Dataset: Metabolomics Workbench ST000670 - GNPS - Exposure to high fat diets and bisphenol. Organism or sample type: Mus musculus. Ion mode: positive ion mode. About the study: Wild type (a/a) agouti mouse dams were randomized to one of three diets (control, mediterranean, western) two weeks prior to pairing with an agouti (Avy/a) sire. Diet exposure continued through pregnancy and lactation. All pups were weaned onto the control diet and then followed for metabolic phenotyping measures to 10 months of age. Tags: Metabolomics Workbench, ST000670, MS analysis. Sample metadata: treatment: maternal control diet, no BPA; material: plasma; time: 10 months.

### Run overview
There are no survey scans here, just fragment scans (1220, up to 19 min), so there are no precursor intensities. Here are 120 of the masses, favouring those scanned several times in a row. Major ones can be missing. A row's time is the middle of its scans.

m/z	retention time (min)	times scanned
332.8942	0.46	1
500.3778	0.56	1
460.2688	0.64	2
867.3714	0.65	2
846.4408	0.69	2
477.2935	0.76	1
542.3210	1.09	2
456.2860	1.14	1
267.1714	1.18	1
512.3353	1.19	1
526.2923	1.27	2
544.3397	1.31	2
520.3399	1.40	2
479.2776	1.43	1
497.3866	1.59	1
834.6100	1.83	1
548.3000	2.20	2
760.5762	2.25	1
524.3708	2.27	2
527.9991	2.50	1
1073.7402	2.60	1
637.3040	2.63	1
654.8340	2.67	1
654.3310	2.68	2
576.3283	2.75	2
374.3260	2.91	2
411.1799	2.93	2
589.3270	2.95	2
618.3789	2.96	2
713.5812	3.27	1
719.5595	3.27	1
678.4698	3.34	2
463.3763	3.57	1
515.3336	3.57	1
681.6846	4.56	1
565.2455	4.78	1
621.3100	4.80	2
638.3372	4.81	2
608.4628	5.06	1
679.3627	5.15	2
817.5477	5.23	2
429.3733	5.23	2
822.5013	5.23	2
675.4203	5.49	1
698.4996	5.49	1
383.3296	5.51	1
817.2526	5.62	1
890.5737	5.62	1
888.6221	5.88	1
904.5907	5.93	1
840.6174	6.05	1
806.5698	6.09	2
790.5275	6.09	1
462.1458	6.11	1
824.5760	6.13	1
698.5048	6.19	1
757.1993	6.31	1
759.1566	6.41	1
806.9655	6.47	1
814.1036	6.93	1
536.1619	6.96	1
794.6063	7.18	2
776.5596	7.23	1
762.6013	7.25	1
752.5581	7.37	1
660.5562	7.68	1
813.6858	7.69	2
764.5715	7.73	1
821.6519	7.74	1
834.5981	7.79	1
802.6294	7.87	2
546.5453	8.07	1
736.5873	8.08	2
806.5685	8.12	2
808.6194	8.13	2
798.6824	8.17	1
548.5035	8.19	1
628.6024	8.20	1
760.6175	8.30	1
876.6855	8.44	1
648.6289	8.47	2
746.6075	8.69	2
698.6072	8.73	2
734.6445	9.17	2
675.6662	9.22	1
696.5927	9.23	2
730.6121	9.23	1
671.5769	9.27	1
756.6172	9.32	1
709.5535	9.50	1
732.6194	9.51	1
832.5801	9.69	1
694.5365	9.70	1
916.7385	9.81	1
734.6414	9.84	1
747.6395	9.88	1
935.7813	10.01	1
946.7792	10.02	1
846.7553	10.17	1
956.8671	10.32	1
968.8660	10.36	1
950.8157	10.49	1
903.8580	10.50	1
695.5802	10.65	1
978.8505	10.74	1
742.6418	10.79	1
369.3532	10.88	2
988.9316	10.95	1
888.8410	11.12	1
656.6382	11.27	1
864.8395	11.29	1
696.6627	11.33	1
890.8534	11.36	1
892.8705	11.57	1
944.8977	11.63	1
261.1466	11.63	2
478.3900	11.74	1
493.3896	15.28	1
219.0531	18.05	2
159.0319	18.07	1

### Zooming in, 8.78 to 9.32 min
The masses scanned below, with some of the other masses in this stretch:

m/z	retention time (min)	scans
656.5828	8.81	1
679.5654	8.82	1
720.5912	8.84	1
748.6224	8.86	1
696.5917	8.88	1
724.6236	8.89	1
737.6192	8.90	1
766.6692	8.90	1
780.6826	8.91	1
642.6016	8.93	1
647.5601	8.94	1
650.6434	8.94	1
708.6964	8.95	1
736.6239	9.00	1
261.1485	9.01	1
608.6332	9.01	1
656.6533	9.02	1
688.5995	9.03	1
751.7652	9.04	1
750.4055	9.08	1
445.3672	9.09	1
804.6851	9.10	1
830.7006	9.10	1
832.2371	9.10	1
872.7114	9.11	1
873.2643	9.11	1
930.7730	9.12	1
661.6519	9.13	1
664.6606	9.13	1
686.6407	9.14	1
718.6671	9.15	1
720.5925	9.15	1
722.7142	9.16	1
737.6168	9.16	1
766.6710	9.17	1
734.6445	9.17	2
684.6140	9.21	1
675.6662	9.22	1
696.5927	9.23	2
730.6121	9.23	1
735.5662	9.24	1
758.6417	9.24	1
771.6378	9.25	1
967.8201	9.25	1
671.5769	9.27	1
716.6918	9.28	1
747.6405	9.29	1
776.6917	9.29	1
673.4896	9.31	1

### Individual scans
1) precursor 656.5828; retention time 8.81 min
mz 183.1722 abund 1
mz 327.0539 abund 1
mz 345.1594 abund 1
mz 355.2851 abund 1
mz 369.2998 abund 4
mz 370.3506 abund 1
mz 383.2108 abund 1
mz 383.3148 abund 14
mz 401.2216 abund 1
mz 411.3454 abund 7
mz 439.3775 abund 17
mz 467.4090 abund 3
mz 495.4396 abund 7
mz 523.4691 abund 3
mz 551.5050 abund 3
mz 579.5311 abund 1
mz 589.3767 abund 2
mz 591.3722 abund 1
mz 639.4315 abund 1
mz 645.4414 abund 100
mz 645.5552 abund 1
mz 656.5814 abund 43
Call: Composition C39H78NO6+; not identified further. Much of the strong signal is not assigned to this ion.

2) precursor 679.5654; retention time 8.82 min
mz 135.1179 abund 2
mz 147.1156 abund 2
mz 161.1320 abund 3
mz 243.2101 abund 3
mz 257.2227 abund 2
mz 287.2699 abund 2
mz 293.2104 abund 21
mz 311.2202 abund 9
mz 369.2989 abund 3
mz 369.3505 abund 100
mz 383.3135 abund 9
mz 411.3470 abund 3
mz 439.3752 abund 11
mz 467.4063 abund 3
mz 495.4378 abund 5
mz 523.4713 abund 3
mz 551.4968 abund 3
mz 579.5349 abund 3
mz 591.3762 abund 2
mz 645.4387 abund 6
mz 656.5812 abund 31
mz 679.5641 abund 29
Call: Composition C45H75O4+; not identified further.
Peak formulas, by exact mass:
  293.2104 C18H29O3+
  311.2202 C18H31O4+
  369.3505 C27H45+
  383.3135 C23H43O4+
  439.3752 C27H51O4+
  495.4378 C31H59O4+
  679.5641 precursor

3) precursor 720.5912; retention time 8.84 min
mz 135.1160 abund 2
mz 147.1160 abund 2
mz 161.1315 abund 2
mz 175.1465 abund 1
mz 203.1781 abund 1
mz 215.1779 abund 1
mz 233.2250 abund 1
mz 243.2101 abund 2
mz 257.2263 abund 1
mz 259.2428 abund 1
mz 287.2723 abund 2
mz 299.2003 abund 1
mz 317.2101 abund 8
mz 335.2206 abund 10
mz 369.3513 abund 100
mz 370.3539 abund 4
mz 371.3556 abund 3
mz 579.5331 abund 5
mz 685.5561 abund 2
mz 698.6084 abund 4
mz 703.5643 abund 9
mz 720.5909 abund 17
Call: Composition C45H79NNaO4+; not identified further. Another ion of the same compound would help confirm this.
Peak formulas, by exact mass:
  703.5643 C45H76NaO4+
  720.5909 precursor

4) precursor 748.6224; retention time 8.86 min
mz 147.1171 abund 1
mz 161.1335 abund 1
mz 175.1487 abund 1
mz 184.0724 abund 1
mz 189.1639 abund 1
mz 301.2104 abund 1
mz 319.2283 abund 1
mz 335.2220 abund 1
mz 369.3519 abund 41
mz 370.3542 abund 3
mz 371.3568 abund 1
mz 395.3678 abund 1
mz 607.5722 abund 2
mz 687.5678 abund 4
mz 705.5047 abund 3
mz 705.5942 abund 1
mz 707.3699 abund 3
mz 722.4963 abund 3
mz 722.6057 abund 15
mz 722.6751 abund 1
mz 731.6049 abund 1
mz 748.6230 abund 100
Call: Tentative composition C49H82NO4+.
Peak formulas, by exact mass:
  369.3519 C27H45+
  687.5678 C47H75O3+
  722.6057 C47H80NO4+
  748.6230 precursor

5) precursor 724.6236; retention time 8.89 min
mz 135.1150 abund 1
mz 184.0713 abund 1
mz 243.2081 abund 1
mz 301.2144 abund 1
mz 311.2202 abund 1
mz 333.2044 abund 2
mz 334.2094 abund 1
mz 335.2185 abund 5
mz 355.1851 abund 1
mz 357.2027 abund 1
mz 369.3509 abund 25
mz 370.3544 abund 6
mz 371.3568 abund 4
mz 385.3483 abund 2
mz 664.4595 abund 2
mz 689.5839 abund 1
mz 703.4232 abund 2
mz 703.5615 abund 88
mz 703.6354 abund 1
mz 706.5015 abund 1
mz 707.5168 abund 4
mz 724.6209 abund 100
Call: Tentative composition C47H82NO4+. This scan alone may not settle the call.

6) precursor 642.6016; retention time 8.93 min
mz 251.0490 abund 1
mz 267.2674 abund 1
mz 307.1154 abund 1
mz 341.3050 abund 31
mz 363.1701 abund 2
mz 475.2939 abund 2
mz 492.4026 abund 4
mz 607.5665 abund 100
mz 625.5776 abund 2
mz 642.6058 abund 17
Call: Lipid: DG 18:0_18:0 (C39H76O5, [M+NH4]+).
Peak formulas, by exact mass:
  341.3050 C21H41O3+
  607.5665 C39H75O4+
  642.6058 precursor

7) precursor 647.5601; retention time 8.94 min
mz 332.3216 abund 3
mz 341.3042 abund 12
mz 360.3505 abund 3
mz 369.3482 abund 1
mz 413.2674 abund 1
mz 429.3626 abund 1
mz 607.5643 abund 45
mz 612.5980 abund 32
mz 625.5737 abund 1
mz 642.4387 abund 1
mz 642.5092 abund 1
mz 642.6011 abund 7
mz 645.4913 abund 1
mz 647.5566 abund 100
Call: Appears at about the same time as scan 6, and together they fit one molecule, C39H76O5, as [M+NH4]+ there and [M+Na]+ here. The ion is then C39H76NaO5+.
Peak formulas, by exact mass:
  341.3042 C21H41O3+
  647.5566 precursor

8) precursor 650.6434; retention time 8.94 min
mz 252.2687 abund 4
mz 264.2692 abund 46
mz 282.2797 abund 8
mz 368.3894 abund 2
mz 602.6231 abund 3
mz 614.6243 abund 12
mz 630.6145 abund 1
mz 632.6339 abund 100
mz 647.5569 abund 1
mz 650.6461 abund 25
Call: Lipid: Cer 18:1;O2/24:0 (C42H83NO3, [M+H]+). Double-bond positions are not determined.
Peak formulas, by exact mass:
  252.2687 C17H34N+
  264.2692 C18H34N+
  282.2797 C18H36NO+
  614.6243 C42H80NO+
  632.6339 C42H82NO2+
  650.6461 precursor

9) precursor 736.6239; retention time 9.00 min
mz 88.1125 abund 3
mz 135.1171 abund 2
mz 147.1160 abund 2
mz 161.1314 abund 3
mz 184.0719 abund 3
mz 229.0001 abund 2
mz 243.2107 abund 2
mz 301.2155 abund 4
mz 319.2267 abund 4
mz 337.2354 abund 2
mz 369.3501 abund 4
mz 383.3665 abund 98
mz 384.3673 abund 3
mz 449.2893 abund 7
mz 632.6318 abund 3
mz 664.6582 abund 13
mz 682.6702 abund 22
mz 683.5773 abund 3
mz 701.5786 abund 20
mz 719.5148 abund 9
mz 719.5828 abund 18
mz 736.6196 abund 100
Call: Candidate ion formulas, none certain: C48H82NO4+, score 0.19. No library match.

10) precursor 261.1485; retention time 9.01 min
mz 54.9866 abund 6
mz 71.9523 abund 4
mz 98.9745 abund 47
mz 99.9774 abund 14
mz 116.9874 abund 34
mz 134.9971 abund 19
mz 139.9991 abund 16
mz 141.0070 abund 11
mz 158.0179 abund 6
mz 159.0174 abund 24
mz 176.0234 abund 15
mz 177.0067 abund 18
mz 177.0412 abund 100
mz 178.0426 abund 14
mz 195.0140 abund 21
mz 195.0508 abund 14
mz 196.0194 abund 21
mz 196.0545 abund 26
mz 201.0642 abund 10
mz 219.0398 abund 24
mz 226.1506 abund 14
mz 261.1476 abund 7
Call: Tentative composition C16H21O3+. Another ion of the same compound would help confirm this. Much of the strong signal is not assigned to this ion.

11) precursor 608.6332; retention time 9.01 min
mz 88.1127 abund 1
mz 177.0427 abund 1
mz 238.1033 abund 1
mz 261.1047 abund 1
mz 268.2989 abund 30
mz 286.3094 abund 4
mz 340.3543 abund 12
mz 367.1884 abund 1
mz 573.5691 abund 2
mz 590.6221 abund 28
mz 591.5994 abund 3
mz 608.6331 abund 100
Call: C40H82NO2+; most likely C40H81NO2 as [M+H]+. No structure assigned. Likely class: Fatty Acyls.
Peak formulas, by exact mass:
  268.2989 C18H38N+
  286.3094 C18H40NO+
  590.6221 C40H80NO+
  608.6331 precursor

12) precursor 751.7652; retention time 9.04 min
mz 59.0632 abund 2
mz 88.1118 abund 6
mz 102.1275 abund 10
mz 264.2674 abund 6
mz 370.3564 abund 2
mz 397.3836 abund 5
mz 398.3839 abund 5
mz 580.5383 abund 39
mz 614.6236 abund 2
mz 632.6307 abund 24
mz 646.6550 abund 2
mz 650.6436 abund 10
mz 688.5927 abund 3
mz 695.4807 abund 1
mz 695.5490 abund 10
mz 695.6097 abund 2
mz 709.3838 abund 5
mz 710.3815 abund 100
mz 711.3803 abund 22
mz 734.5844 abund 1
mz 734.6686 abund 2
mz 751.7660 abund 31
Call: Fragments with one fitting formula: 102.1275 C6H16N+, 88.1118 C5H14N+. No confident formula. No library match.

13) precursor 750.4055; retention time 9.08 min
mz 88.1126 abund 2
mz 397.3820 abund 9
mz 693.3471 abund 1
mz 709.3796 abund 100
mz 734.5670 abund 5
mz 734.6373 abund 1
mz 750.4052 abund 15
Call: Candidate ion formulas, none certain: C39H60NO13+, score 0.10. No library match.

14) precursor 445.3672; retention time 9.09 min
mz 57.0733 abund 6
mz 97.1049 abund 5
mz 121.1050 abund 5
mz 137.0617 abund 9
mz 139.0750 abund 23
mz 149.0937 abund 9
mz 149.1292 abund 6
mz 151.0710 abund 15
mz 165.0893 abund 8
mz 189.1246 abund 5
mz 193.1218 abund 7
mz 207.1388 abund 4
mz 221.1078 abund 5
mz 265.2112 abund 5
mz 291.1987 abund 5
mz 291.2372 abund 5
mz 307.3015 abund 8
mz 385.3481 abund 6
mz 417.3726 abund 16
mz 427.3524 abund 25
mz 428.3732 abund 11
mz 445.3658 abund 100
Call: Tentative composition C29H49O3+.

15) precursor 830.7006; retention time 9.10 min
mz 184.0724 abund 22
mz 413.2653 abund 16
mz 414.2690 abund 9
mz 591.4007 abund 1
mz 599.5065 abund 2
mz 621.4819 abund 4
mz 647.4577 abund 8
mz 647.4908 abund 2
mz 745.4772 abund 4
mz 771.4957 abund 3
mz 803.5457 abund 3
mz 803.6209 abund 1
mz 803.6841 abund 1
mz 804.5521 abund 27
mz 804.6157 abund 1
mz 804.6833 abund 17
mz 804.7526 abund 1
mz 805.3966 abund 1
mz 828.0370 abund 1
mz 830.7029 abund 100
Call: Lipid: PC O-40:1 (C48H96NO7P, [M+H]+).
Peak formulas, by exact mass:
  184.0724 C5H15NO4P+
  413.2653 C19H42O7P+
  621.4819 C34H70O7P+
  803.6841 C47H96O7P+
  804.6833 C46H95NO7P+
  830.7029 precursor

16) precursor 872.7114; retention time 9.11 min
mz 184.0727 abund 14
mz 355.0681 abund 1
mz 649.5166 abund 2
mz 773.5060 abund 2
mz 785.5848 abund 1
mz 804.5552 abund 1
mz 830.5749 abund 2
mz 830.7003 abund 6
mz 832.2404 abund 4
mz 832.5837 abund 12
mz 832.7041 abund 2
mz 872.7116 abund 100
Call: Lipid: PC 42:1 (C50H98NO8P, [M+H]+).
Peak formulas, by exact mass:
  184.0727 C5H15NO4P+
  649.5166 C36H74O7P+
  830.7003 C48H97NO7P+
  872.7116 precursor

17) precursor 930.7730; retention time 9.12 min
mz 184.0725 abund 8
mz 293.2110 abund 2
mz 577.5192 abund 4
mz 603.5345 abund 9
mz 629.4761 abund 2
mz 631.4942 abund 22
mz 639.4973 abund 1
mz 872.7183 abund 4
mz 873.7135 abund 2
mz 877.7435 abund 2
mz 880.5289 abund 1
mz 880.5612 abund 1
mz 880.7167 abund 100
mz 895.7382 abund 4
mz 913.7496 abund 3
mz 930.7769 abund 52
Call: Tentative composition C57H104NO8+.
Peak formulas, by exact mass:
  577.5192 C37H69O4+
  603.5345 C39H71O4+
  631.4942 C39H67O6+
  880.7167 C56H96O7+•
  930.7769 precursor

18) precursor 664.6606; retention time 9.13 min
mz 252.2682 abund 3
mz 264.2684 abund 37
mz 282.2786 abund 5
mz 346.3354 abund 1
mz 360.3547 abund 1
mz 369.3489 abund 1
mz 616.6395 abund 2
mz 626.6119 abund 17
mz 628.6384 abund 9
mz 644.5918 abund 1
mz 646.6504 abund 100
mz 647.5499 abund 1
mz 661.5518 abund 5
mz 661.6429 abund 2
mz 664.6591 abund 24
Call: Cer 18:1;O2/25:0, C43H85NO3, [M+H]+; ceramide by its class-specific fragments.
Peak formulas, by exact mass:
  264.2684 C18H34N+
  282.2786 C18H36NO+
  628.6384 C43H82NO+
  646.6504 C43H84NO2+
  664.6591 precursor

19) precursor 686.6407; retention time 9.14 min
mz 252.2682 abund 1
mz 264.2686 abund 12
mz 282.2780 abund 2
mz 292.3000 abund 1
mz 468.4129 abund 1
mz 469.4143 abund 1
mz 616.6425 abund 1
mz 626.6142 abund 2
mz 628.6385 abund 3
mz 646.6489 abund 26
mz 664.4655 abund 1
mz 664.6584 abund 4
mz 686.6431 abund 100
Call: Comes out with scan 18, and the two masses fit one molecule, C43H85NO3, as [M+H]+ there and [M+Na]+ here. Likely the lipid Cer 43:1;O2 (C43H85NO3, [M+Na]+). Another ion of the same compound would help confirm this.
Peak formulas, by exact mass:
  252.2682 C17H34N+
  264.2686 C18H34N+
  282.2780 C18H36NO+
  686.6431 precursor

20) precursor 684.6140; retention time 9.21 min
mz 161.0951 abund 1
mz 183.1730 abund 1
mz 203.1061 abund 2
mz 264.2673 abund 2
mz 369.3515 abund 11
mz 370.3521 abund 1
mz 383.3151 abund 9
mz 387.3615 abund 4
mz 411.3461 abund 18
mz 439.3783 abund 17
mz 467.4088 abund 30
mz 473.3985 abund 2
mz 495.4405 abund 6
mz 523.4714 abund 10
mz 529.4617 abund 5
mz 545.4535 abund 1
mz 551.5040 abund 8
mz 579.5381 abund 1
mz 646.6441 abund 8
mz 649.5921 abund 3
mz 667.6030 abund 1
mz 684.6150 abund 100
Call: [M+NH4]+ of TG 38:0, C41H78O6 (rule-based lipid annotation).
Peak formulas, by exact mass:
  161.0951 C11H13O+
  203.1061 C13H15O2+
  264.2673 C18H34N+
  369.3515 C27H45+
  383.3151 C23H43O4+
  411.3461 C25H47O4+
  439.3783 C27H51O4+
  467.4088 C29H55O4+
  495.4405 C31H59O4+
  523.4714 C33H63O4+
  551.5040 C35H67O4+
  684.6150 precursor

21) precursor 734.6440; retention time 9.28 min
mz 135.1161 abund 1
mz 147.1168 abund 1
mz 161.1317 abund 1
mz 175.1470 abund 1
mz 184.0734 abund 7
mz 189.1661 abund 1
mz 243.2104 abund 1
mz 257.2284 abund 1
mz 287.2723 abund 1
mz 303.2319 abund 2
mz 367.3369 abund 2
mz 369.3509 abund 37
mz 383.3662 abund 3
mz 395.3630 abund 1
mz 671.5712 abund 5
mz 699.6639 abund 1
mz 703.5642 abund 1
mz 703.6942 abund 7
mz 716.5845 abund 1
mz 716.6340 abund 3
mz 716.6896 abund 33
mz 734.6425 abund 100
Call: C49H84NO3+; most likely C49H80O3 as [M+NH4]+. No structure assigned.

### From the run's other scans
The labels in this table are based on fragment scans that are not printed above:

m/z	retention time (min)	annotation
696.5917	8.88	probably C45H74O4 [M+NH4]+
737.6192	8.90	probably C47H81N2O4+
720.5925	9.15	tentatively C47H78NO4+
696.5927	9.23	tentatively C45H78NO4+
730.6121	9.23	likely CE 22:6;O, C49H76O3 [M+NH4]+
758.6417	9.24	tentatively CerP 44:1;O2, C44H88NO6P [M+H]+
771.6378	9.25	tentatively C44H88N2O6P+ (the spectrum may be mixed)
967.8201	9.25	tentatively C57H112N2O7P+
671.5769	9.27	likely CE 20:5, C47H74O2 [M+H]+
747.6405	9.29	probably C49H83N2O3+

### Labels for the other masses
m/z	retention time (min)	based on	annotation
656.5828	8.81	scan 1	probably C39H78NO6+ (the spectrum may be mixed)
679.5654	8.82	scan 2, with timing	probably [M+H]+ of the molecule that gives 696.5917 (C45H74O4)
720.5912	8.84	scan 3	probably C45H79NNaO4+
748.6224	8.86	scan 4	tentatively C49H82NO4+
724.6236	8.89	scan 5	tentatively C47H82NO4+
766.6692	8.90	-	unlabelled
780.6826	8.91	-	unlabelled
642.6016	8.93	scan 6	DG 18:0_18:0, C39H76O5 [M+NH4]+
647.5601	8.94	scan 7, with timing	probably [M+Na]+ of the molecule that gives 642.6016 (DG 18:0_18:0)
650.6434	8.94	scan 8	Cer 18:1;O2/24:0, C42H83NO3 [M+H]+
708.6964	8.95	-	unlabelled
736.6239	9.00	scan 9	unlabelled
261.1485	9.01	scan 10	tentatively C16H21O3+ (the spectrum may be mixed)
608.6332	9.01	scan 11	probably C40H81NO2 [M+H]+
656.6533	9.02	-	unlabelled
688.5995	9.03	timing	probably [M+K]+ of the molecule that gives 650.6434 (Cer 18:1;O2/24:0)
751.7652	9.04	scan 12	unlabelled
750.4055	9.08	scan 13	unlabelled
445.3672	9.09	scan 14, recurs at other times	tentatively C29H49O3+ (perhaps background, or a peak's tail)
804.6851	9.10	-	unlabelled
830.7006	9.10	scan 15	PC O-40:1, C48H96NO7P [M+H]+
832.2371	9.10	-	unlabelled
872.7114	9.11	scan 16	PC 42:1, C50H98NO8P [M+H]+
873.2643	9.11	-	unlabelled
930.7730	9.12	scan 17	tentatively C57H104NO8+
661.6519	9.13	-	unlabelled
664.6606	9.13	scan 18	Cer 18:1;O2/25:0, C43H85NO3 [M+H]+
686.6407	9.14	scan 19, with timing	probably [M+Na]+ of the molecule that gives 664.6606 (Cer 18:1;O2/25:0)
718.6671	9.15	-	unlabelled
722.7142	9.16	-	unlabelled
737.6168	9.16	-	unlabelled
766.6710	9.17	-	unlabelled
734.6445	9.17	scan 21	probably C49H80O3 [M+NH4]+
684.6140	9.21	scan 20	TG 38:0, C41H78O6 [M+NH4]+
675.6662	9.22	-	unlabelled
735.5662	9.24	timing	probably [M+Na]+ of the molecule that gives 730.6121 (likely CE 22:6;O)
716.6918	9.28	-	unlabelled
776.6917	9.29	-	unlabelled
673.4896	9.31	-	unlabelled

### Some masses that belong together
- At 8.88 min, 2 masses probably come from one molecule, C45H74O4: 696.5917 [M+NH4]+ and 679.5654 [M+H]+.
- At 8.93 min, 2 masses probably come from one molecule, DG 18:0_18:0 (C39H76O5): 642.6016 [M+NH4]+ and 647.5601 [M+Na]+.
- At 8.94 min, 2 masses probably come from one molecule, Cer 18:1;O2/24:0 (C42H83NO3): 650.6434 [M+H]+ and 688.5995 [M+K]+.
- At 9.13 min, 2 masses probably come from one molecule, Cer 18:1;O2/25:0 (C43H85NO3): 664.6606 [M+H]+ and 686.6407 [M+Na]+.
- At 9.23 min, 2 masses probably come from one molecule, likely CE 22:6;O (C49H76O3): 730.6121 [M+NH4]+ and 735.5662 [M+Na]+.